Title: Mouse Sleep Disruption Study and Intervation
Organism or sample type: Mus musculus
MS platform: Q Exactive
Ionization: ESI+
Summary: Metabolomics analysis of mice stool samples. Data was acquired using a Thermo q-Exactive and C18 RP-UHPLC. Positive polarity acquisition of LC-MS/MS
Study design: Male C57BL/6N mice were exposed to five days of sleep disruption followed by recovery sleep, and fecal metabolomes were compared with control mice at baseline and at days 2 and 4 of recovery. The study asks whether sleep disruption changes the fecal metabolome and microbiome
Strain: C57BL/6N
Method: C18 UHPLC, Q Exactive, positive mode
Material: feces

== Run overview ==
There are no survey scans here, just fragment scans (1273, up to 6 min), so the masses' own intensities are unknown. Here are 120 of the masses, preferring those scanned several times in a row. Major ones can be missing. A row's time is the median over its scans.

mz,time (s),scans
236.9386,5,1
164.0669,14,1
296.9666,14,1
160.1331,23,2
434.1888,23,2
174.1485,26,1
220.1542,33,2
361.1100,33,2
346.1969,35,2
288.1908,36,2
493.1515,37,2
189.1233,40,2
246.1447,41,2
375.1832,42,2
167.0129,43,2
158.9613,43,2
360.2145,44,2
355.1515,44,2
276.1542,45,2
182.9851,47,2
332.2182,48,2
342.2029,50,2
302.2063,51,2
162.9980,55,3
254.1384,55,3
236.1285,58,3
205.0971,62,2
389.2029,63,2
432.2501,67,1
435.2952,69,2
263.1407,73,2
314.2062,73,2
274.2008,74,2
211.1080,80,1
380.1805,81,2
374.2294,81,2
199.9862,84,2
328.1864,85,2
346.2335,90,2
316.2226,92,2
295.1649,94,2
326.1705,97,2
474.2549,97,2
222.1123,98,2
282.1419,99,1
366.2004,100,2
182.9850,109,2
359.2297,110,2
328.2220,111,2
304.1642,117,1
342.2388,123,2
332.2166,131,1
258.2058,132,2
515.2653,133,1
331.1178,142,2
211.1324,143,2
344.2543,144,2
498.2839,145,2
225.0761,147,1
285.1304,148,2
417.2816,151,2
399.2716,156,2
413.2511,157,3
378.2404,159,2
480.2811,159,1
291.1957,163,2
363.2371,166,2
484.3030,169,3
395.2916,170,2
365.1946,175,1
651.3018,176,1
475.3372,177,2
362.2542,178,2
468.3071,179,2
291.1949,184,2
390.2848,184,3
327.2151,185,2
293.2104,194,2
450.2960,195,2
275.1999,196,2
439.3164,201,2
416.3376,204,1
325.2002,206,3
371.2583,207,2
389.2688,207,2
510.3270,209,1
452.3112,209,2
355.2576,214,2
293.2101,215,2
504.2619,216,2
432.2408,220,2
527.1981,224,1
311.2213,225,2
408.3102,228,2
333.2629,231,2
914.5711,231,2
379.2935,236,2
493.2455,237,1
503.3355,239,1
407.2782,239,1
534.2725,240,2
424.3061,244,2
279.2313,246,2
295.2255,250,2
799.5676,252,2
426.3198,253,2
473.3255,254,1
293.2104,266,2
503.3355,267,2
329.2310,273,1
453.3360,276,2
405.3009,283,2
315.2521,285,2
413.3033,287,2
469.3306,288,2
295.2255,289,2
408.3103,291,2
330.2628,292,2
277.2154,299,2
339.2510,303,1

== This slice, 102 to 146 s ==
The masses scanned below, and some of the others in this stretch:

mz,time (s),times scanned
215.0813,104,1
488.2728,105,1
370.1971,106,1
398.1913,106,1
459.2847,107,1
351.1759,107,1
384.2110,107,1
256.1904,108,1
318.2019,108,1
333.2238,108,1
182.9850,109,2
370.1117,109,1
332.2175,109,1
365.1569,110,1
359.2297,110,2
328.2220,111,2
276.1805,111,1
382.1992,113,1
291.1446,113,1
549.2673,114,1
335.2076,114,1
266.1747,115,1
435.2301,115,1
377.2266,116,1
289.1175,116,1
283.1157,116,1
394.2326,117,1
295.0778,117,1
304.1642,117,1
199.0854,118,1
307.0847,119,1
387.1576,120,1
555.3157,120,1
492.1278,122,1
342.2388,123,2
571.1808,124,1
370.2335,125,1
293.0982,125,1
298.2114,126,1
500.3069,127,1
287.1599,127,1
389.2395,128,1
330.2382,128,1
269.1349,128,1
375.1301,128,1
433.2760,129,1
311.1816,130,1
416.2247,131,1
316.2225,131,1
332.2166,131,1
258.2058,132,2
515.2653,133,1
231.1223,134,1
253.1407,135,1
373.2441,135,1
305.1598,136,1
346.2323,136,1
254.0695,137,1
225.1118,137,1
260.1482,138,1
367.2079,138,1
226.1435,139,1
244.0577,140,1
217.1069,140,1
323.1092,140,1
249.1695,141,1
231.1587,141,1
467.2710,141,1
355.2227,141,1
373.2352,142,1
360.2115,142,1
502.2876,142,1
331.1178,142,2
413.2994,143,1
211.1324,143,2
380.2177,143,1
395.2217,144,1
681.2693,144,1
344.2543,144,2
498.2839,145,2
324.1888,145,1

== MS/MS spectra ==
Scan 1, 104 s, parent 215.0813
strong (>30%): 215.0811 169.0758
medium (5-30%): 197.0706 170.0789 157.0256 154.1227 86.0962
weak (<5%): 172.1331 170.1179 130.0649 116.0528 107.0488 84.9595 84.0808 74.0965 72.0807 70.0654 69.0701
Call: Ion C12H11N2O2+, likely [M+H]+ of C12H10N2O2; structure open.
Assigned peaks:
m/z 169.0758 C11H9N2+
m/z 197.0706 C12H9N2O+
m/z 215.0811 precursor
Possible structures for C12H10N2O2 [M+H]+ (probability):
4,9-dihydro-3H-pyrido[3,4-b]indole-3-carboxylic acid, O=C(O)C1Cc2c([nH]c3ccccc23)C=N1: 0.48
not listed: 0.52

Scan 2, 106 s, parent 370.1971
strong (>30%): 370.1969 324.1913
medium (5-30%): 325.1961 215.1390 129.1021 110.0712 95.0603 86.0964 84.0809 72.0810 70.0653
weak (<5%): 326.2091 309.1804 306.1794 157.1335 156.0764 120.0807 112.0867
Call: Tentative composition C17H28N3O6+. This ion alone may not settle the call.
Assigned peaks:
m/z 70.0653 C4H8N+
m/z 72.0810 C4H10N+
m/z 84.0809 C5H10N+
m/z 86.0964 C5H12N+
m/z 95.0603 C5H7N2+
m/z 110.0712 C5H8N3+
m/z 112.0867 C5H10N3+
m/z 120.0807 C8H10N+
m/z 129.1021 C6H13N2O+
m/z 156.0764 C6H10N3O2+
m/z 157.1335 C8H17N2O+
m/z 215.1390 C10H19N2O3+
m/z 306.1794 C16H24N3O3+
m/z 309.1804 C16H25N2O4+
m/z 324.1913 C16H26N3O4+
m/z 326.2091 C16H28N3O4+
m/z 370.1969 precursor

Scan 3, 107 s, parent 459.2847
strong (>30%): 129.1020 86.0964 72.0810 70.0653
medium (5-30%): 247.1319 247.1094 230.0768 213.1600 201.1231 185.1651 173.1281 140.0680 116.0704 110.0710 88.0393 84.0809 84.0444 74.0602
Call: Small ions: 116.0704 C5H10NO2+, 88.0393 C3H6NO2+, 86.0964 C5H12N+, 84.0809 C5H10N+, 84.0444 C4H6NO+, 74.0602 C3H8NO+, 72.0810 C4H10N+, 70.0653 C4H8N+. Commonly read as 84.0809 (lysine or pipecolate immonium), 70.0653 (proline immonium), though other structures fit. No formula scored well. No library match.

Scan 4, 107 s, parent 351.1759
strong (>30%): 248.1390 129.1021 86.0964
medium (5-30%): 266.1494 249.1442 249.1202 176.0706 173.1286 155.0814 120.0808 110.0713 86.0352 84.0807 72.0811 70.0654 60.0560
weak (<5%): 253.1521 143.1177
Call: Small ions: 120.0808 C8H10N+, 86.0964 C5H12N+, 84.0807 C5H10N+, 72.0811 C4H10N+, 70.0654 C4H8N+. Commonly read as 86.0964 (leucine or isoleucine immonium), 70.0654 (proline immonium), though other structures fit. Candidate ion formulas, none certain: C15H31N2O3S2+ 0.08. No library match.

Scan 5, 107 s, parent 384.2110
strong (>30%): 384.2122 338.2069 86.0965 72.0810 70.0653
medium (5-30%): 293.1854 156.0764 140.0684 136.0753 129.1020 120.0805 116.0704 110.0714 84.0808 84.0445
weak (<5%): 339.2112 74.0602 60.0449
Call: Ion C18H30N3O6+, likely [M+H]+ of C18H29N3O6; structure open.
Assigned peaks:
m/z 60.0449 C2H6NO+
m/z 70.0653 C4H8N+
m/z 72.0810 C4H10N+
m/z 74.0602 C3H8NO+
m/z 84.0445 C4H6NO+
m/z 84.0808 C5H10N+
m/z 86.0965 C5H12N+
m/z 110.0714 C5H8N3+
m/z 116.0704 C5H10NO2+
m/z 120.0805 C8H10N+
m/z 129.1020 C6H13N2O+
m/z 136.0753 C8H10NO+
m/z 156.0764 C6H10N3O2+
m/z 293.1854 C16H25N2O3+
m/z 338.2069 C17H28N3O4+
m/z 384.2122 precursor
Possible structures for C18H29N3O6 [M+H]+ (probability):
CCCNC(=O)C1OC1C(=O)NC(C(=O)N1CCCC1C(=O)O)C(C)CC: 0.19
not listed: 0.81

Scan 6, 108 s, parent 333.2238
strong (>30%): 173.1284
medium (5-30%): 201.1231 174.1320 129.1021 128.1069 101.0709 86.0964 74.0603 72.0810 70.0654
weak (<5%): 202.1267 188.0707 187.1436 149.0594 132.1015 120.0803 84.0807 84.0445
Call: Small ions: 101.0709 C4H9N2O+, 86.0964 C5H12N+, 74.0603 C3H8NO+, 72.0810 C4H10N+, 70.0654 C4H8N+. Commonly read as 86.0964 (leucine or isoleucine immonium), though other structures fit. No formula scored well. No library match.

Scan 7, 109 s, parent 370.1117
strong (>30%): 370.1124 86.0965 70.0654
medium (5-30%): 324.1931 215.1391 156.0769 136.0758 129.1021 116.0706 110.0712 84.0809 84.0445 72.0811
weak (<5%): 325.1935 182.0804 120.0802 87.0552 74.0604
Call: Small ions: 120.0802 C8H10N+, 116.0706 C5H10NO2+, 87.0552 C3H7N2O+, 86.0965 C5H12N+, 84.0809 C5H10N+, 84.0445 C4H6NO+, 74.0604 C3H8NO+, 72.0811 C4H10N+, 70.0654 C4H8N+. Commonly read as 86.0965 (leucine or isoleucine immonium), 84.0809 (lysine or pipecolate immonium), 84.0445 (glutamate or glutamine fragment), though other structures fit. No formula scored well. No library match.

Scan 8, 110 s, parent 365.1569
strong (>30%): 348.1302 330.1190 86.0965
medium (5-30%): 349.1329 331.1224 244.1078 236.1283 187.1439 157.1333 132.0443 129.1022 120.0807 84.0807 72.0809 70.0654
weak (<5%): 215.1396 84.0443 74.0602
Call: Mass differences fit NH3 to 348.1302, H2O + NH3 to 330.1190. Small ions: 120.0807 C8H10N+, 86.0965 C5H12N+, 84.0807 C5H10N+, 72.0809 C4H10N+, 70.0654 C4H8N+. Commonly read as 86.0965 (leucine or isoleucine immonium), 70.0654 (proline immonium), though other structures fit. No formula scored well. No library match.

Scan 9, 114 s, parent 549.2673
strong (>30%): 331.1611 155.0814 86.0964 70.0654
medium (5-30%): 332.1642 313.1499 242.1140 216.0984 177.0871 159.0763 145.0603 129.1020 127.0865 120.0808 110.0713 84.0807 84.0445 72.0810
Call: Small ions: 145.0603 C5H9N2O3+, 120.0808 C8H10N+, 86.0964 C5H12N+, 84.0807 C5H10N+, 84.0445 C4H6NO+, 72.0810 C4H10N+, 70.0654 C4H8N+. Commonly read as 86.0964 (leucine or isoleucine immonium), 70.0654 (proline immonium), though other structures fit. No formula scored well. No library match.

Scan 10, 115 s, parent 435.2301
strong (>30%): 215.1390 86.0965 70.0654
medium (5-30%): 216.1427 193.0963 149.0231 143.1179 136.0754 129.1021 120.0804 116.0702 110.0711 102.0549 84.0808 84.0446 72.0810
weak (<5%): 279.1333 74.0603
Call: Small ions: 120.0804 C8H10N+, 116.0702 C5H10NO2+, 102.0549 C4H8NO2+, 86.0965 C5H12N+, 84.0808 C5H10N+, 84.0446 C4H6NO+, 72.0810 C4H10N+, 70.0654 C4H8N+. Commonly read as 86.0965 (leucine or isoleucine immonium), 70.0654 (proline immonium), though other structures fit. Candidate ion formulas, none certain: C23H35N2O4S+ 0.25. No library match.

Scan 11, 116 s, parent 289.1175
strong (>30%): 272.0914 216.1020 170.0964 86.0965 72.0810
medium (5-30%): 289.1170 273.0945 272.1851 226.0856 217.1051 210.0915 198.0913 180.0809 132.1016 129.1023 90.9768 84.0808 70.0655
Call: Ion C15H17N2O4+, likely [M+H]+ of C15H16N2O4; structure open.
Assigned peaks:
m/z 70.0655 C4H8N+
m/z 72.0810 C4H10N+
m/z 84.0808 C5H10N+
m/z 86.0965 C5H12N+
m/z 170.0964 C12H12N+
m/z 180.0809 C13H10N+
m/z 198.0913 C13H12NO+
m/z 210.0915 C14H12NO+
m/z 216.1020 C13H14NO2+
m/z 226.0856 C14H12NO2+
m/z 272.0914 C15H14NO4+
m/z 289.1170 precursor
Possible structures for C15H16N2O4 [M+H]+ (probability):
O=C(O)CCC1NC(C(=O)O)Cc2c1[nH]c1ccccc21: 0.27
not listed: 0.73

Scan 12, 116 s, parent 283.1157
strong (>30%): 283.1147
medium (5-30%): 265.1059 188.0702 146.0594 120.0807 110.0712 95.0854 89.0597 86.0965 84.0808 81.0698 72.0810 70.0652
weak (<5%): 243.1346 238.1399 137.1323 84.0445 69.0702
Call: Mass differences fit H2O to 265.1059. Small ions: 137.1323 C10H17+, 120.0807 C8H10N+, 95.0854 C7H11+, 89.0597 C4H9O2+, 86.0965 C5H12N+, 84.0808 C5H10N+, 84.0445 C4H6NO+, 81.0698 C6H9+, 72.0810 C4H10N+, 70.0652 C4H8N+, 69.0702 C5H9+. Commonly read as 120.0807 (phenylalanine immonium), 89.0597 (polyethylene glycol unit), 86.0965 (leucine or isoleucine immonium), though other structures fit. No formula scored well. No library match.

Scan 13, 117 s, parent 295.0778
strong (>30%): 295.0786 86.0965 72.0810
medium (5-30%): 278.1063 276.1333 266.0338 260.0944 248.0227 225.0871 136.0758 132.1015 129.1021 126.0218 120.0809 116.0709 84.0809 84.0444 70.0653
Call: Tentative composition C10H19N2O4S2+. The call may need more than this one scan.
Assigned peaks:
m/z 70.0653 C4H8N+
m/z 72.0810 C4H10N+
m/z 84.0444 C4H6NO+
m/z 84.0809 C5H10N+
m/z 86.0965 C5H12N+
m/z 116.0709 C5H10NO2+
m/z 120.0809 C8H10N+
m/z 126.0218 C2H8NO3S+
m/z 129.1021 C6H13N2O+
m/z 132.1015 C6H14NO2+
m/z 136.0758 C8H10NO+
m/z 295.0786 precursor
Possible structures for C10H18N2O4S2 [M+H]+ (probability):
CCC(C)C1=NC(C(=O)NCCS(=O)(=O)O)CS1: 0.26
not listed: 0.74

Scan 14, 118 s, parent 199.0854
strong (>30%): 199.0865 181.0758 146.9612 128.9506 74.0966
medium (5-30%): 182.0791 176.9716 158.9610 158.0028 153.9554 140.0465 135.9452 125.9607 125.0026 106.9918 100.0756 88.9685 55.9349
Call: Ion C12H11N2O+, likely [M+H]+ of C12H10N2O; structure open. Much of the strong signal is not assigned to this ion.

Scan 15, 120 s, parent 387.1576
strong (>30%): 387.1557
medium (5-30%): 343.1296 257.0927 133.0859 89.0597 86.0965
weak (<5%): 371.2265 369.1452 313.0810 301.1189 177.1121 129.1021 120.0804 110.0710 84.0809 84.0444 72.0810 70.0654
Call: Small ions: 120.0804 C8H10N+, 89.0597 C4H9O2+, 86.0965 C5H12N+, 84.0809 C5H10N+, 84.0444 C4H6NO+, 72.0810 C4H10N+, 70.0654 C4H8N+. Commonly read as 89.0597 (polyethylene glycol unit), 86.0965 (leucine or isoleucine immonium), 84.0809 (lysine or pipecolate immonium), though other structures fit. Candidate ion formulas, none certain: C17H27N2O6S+ 0.32. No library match.

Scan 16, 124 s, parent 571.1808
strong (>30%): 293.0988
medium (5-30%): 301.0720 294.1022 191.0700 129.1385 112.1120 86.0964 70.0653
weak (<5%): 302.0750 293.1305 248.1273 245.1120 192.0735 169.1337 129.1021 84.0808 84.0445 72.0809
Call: Small ions: 129.1385 C7H17N2+, 112.1120 C7H14N+, 86.0964 C5H12N+, 70.0653 C4H8N+. No formula scored well. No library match.

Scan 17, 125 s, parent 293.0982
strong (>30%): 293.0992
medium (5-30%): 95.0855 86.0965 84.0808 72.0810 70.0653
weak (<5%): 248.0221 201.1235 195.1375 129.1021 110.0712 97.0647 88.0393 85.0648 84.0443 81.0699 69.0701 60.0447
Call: Small ions: 95.0855 C7H11+, 88.0393 C3H6NO2+, 86.0965 C5H12N+, 84.0808 C5H10N+, 84.0443 C4H6NO+, 81.0699 C6H9+, 72.0810 C4H10N+, 70.0653 C4H8N+, 69.0701 C5H9+, 60.0447 C2H6NO+. Commonly read as 86.0965 (leucine or isoleucine immonium), 84.0808 (lysine or pipecolate immonium), 70.0653 (proline immonium), though other structures fit. Candidate ion formulas, none certain: C10H17N2O8+ 0.32; C11H21N2O3S2+ 0.11. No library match.

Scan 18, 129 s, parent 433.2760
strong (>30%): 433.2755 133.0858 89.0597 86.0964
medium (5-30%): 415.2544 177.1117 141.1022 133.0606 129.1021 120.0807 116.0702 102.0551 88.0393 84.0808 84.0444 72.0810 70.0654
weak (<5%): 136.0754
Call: Small ions: 120.0807 C8H10N+, 116.0702 C5H10NO2+, 102.0551 C4H8NO2+, 89.0597 C4H9O2+, 88.0393 C3H6NO2+, 86.0964 C5H12N+, 84.0808 C5H10N+, 84.0444 C4H6NO+, 72.0810 C4H10N+, 70.0654 C4H8N+. Commonly read as 120.0807 (phenylalanine immonium), 89.0597 (polyethylene glycol unit), 86.0964 (leucine or isoleucine immonium), though other structures fit. No formula scored well. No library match.

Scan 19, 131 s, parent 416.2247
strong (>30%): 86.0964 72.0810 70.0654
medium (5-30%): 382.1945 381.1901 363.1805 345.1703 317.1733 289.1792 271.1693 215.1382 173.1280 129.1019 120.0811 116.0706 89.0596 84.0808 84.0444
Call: Tentative composition C20H34NO8+. This scan alone may not settle the call.
Assigned peaks:
m/z 89.0596 C4H9O2+
m/z 271.1693 C18H23O2+
m/z 289.1792 C18H25O3+
m/z 317.1733 C19H25O4+
m/z 345.1703 C20H25O5+
m/z 363.1805 C20H27O6+
m/z 381.1901 C20H29O7+

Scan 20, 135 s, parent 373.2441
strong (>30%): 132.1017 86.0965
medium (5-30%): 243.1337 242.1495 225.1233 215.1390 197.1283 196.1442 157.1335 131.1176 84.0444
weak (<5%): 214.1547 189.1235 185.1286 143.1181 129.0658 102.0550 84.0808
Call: [M+H]+ of C17H32N4O5; a weak lead is Gln-Leu-Ile, CCC(C)C(NC(=O)C(CC(C)C)NC(=O)C(N)CCC(N)=O)C(=O)O or something close to it. Class: Carboxylic acids and derivatives.
Assigned peaks:
m/z 84.0444 C4H6NO+
m/z 86.0965 C5H12N+
m/z 102.0550 C4H8NO2+
m/z 131.1176 C6H15N2O+
m/z 132.1017 C6H14NO2+
m/z 157.1335 C8H17N2O+
m/z 185.1286 C9H17N2O2+
m/z 189.1235 C8H17N2O3+
m/z 196.1442 C10H18N3O+
m/z 197.1283 C10H17N2O2+
m/z 215.1390 C10H19N2O3+
m/z 225.1233 C11H17N2O3+
m/z 242.1495 C11H20N3O3+
m/z 243.1337 C11H19N2O4+

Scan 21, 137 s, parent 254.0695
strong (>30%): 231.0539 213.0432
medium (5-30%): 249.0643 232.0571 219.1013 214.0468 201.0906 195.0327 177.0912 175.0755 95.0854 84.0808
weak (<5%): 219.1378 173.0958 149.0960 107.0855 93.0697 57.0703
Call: Small ions: 95.0854 C7H11+, 84.0808 C5H10N+. No formula scored well. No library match.

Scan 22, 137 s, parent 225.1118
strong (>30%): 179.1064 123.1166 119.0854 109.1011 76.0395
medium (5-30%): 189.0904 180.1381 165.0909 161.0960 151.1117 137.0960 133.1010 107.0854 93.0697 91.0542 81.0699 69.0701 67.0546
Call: Ion C12H17O4+, likely [M+H]+ of C12H16O4; structure open.
Assigned peaks:
m/z 67.0546 C5H7+
m/z 69.0701 C5H9+
m/z 81.0699 C6H9+
m/z 91.0542 C7H7+
m/z 93.0697 C7H9+
m/z 107.0854 C8H11+
m/z 109.1011 C8H13+
m/z 119.0854 C9H11+
m/z 123.1166 C9H15+
m/z 133.1010 C10H13+
m/z 137.0960 C9H13O+
m/z 151.1117 C10H15O+
m/z 161.0960 C11H13O+
m/z 165.0909 C10H13O2+
m/z 179.1064 C11H15O2+
m/z 189.0904 C12H13O2+

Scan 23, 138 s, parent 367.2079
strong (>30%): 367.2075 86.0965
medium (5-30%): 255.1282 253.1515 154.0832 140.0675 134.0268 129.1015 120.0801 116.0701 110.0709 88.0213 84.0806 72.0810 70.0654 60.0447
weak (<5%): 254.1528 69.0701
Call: Small ions: 120.0801 C8H10N+, 116.0701 C5H10NO2+, 110.0709 C5H8N3+, 86.0965 C5H12N+, 84.0806 C5H10N+, 72.0810 C4H10N+, 70.0654 C4H8N+, 69.0701 C5H9+, 60.0447 C2H6NO+. Commonly read as 120.0801 (phenylalanine immonium), 110.0709 (histidine immonium), 86.0965 (leucine or isoleucine immonium), though other structures fit. No formula scored well. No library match.

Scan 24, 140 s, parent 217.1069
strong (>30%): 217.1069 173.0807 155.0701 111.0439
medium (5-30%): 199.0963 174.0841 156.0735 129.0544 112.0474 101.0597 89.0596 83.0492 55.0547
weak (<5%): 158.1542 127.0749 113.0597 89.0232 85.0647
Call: Tentatively Lactone G (AA-DEG), O=C1CCCCC(=O)OCCOCCO1 (C10H16O5, [M+H]+).
Assigned peaks:
m/z 55.0547 C4H7+
m/z 83.0492 C5H7O+
m/z 85.0647 C5H9O+
m/z 89.0596 C4H9O2+
m/z 101.0597 C5H9O2+
m/z 111.0439 C6H7O2+
m/z 127.0749 C7H11O2+
m/z 129.0544 C6H9O3+
m/z 155.0701 C8H11O3+
m/z 173.0807 C8H13O4+
m/z 199.0963 C10H15O4+
m/z 217.1069 precursor
Possible structures for C10H16O5 [M+H]+ (probability):
Lactone G (AA-DEG), O=C1CCCCC(=O)OCCOCCO1: 0.63
not listed: 0.37

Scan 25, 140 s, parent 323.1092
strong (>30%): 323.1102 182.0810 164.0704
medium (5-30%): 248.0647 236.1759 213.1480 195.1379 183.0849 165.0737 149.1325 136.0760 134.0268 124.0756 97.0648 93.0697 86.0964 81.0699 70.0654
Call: Small ions: 93.0697 C7H9+, 86.0964 C5H12N+, 81.0699 C6H9+, 70.0654 C4H8N+. Candidate ion formulas, none certain: C12H23N2O4S2+ 0.15. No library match.

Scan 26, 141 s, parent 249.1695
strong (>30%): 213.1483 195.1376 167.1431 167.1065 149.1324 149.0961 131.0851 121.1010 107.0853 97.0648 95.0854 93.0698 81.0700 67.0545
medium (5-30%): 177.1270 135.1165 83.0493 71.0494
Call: Mass differences fit 2 H2O to 213.1483, 3 H2O to 195.1376. No formula scored well. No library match.

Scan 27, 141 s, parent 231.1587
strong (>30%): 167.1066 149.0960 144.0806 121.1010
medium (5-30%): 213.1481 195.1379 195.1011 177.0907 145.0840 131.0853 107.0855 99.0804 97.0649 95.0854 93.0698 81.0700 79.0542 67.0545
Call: Ion C12H23O4+, likely [M+H]+ of C12H22O4; structure open.
Assigned peaks:
m/z 67.0545 C5H7+
m/z 79.0542 C6H7+
m/z 81.0700 C6H9+
m/z 93.0698 C7H9+
m/z 95.0854 C7H11+
m/z 97.0649 C6H9O+
m/z 99.0804 C6H11O+
m/z 107.0855 C8H11+
m/z 131.0853 C10H11+
m/z 149.0960 C10H13O+
m/z 167.1066 C10H15O2+
m/z 195.1379 C12H19O2+
m/z 213.1481 C12H21O3+
Possible structures for C12H22O4 [M+H]+ (probability):
10-ethoxy-10-oxodecanoic acid, CCOC(=O)CCCCCCCCC(=O)O: 0.07
Dodecanedioic acid, O=C(O)CCCCCCCCCCC(=O)O: 0.03
not listed: 0.90

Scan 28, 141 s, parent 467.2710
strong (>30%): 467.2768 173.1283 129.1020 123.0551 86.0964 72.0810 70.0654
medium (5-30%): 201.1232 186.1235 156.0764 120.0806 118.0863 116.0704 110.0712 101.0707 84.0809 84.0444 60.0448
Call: Small ions: 120.0806 C8H10N+, 118.0863 C5H12NO2+, 116.0704 C5H10NO2+, 101.0707 C4H9N2O+, 86.0964 C5H12N+, 84.0809 C5H10N+, 84.0444 C4H6NO+, 72.0810 C4H10N+, 70.0654 C4H8N+, 60.0448 C2H6NO+. Commonly read as 120.0806 (phenylalanine immonium), 86.0964 (leucine or isoleucine immonium), 84.0809 (lysine or pipecolate immonium), though other structures fit. No formula scored well. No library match.

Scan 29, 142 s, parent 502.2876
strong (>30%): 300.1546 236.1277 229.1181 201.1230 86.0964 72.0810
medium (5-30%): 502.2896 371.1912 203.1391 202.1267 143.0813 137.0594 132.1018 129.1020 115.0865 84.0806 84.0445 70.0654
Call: Ion C22H40N5O8+, likely [M+H]+ of C22H39N5O8; structure open.
Assigned peaks:
m/z 70.0654 C4H8N+
m/z 72.0810 C4H10N+
m/z 84.0445 C4H6NO+
m/z 84.0806 C5H10N+
m/z 86.0964 C5H12N+
m/z 115.0865 C5H11N2O+
m/z 129.1020 C6H13N2O+
m/z 132.1018 C6H14NO2+
m/z 137.0594 C8H9O2+
m/z 143.0813 C6H11N2O2+
m/z 201.1230 C9H17N2O3+
m/z 203.1391 C9H19N2O3+
m/z 229.1181 C10H17N2O4+
m/z 236.1277 C13H18NO3+
m/z 300.1546 C13H22N3O5+
m/z 371.1912 C16H27N4O6+
m/z 502.2896 precursor

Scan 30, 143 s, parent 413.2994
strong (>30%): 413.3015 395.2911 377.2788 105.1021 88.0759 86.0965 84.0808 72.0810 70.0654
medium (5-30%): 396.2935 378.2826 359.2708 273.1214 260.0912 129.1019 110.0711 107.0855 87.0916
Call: Ion C22H41N2O5+, likely [M+H]+ of C22H40N2O5; structure open.
Assigned peaks:
m/z 70.0654 C4H8N+
m/z 72.0810 C4H10N+
m/z 84.0808 C5H10N+
m/z 86.0965 C5H12N+
m/z 87.0916 C4H11N2+
m/z 88.0759 C4H10NO+
m/z 105.1021 C4H13N2O+
m/z 107.0855 C8H11+
m/z 129.1019 C6H13N2O+
m/z 359.2708 C22H35N2O2+
m/z 377.2788 C22H37N2O3+
m/z 395.2911 C22H39N2O4+
m/z 413.3015 precursor

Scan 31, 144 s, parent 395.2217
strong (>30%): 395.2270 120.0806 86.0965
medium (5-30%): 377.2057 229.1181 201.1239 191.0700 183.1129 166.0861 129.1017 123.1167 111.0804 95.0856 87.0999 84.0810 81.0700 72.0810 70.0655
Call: Small ions: 123.1167 C9H15+, 120.0806 C8H10N+, 95.0856 C7H11+, 86.0965 C5H12N+, 84.0810 C5H10N+, 81.0700 C6H9+, 72.0810 C4H10N+, 70.0655 C4H8N+. Commonly read as 120.0806 (phenylalanine immonium), 86.0965 (leucine or isoleucine immonium), 70.0655 (proline immonium), though other structures fit. No formula scored well. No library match.

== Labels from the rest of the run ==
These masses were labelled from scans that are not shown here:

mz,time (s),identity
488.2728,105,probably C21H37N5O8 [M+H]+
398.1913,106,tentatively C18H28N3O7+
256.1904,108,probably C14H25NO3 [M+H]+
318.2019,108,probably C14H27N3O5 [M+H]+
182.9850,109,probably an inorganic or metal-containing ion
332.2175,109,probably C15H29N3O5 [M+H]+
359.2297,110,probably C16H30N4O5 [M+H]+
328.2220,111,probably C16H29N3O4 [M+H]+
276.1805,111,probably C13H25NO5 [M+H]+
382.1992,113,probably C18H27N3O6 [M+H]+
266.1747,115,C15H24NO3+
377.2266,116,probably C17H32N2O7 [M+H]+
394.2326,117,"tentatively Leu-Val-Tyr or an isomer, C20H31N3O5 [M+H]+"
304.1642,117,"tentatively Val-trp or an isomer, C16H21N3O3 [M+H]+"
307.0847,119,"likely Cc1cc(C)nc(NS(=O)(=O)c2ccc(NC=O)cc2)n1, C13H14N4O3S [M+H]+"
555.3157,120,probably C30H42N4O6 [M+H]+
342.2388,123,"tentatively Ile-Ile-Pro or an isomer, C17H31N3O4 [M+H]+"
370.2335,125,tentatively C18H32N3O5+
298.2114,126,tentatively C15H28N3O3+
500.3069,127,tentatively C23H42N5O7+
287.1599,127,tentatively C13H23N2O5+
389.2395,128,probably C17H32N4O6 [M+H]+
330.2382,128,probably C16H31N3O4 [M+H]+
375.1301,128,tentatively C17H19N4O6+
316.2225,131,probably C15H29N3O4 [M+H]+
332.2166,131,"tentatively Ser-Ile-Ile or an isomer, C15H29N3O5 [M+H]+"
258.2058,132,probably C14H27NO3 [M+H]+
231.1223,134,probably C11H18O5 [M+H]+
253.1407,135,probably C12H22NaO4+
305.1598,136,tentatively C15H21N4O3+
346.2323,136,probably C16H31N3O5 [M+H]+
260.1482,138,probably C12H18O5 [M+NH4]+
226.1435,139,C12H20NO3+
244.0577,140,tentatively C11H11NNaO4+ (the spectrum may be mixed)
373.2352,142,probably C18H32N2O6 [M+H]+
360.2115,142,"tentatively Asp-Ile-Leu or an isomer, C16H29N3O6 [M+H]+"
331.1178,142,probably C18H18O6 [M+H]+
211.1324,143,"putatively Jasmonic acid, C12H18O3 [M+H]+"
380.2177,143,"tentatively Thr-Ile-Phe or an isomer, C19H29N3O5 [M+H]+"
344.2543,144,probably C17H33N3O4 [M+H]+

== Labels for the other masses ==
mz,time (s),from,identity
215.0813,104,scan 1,probably C12H10N2O2 [M+H]+
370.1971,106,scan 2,tentatively C17H28N3O6+
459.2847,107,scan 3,unlabelled
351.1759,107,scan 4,unlabelled
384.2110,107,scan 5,probably C18H29N3O6 [M+H]+
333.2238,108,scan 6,unlabelled
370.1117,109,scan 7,unlabelled
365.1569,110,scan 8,unlabelled
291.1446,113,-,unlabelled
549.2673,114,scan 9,unlabelled
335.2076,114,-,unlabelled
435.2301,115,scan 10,unlabelled
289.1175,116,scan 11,probably C15H16N2O4 [M+H]+
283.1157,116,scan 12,unlabelled
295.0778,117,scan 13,tentatively C10H19N2O4S2+
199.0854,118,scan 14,probably C12H10N2O [M+H]+ (the spectrum may be mixed)
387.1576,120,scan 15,unlabelled
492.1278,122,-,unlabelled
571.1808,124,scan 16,unlabelled
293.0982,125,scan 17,unlabelled
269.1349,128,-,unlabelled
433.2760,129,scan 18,unlabelled
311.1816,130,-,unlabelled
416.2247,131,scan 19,tentatively C20H34NO8+
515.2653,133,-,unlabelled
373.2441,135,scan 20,"tentatively Gln-Leu-Ile or an isomer, C17H32N4O5 [M+H]+"
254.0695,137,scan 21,unlabelled
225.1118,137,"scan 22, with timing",probably [M+H-H2O]+ of the molecule that gives 260.1482 (C12H18O5)
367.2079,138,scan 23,unlabelled
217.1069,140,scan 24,"tentatively Lactone G (AA-DEG), C10H16O5 [M+H]+, usually a lab contaminant"
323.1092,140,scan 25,unlabelled
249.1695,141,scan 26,unlabelled
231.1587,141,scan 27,probably C12H22O4 [M+H]+
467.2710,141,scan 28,unlabelled
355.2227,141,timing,probably [M+H-H2O]+ of the molecule that gives 373.2352 (C18H32N2O6)
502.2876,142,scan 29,probably C22H39N5O8 [M+H]+
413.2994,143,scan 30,probably C22H40N2O5 [M+H]+
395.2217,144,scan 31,unlabelled
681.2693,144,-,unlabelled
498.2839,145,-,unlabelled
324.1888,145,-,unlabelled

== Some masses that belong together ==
- At 138 s, 2 masses probably come from one molecule, C12H18O5: 260.1482 [M+NH4]+ and 225.1118 [M+H-H2O]+.
- At 142 s, 2 masses probably come from one molecule, C18H32N2O6: 373.2352 [M+H]+ and 355.2227 [M+H-H2O]+.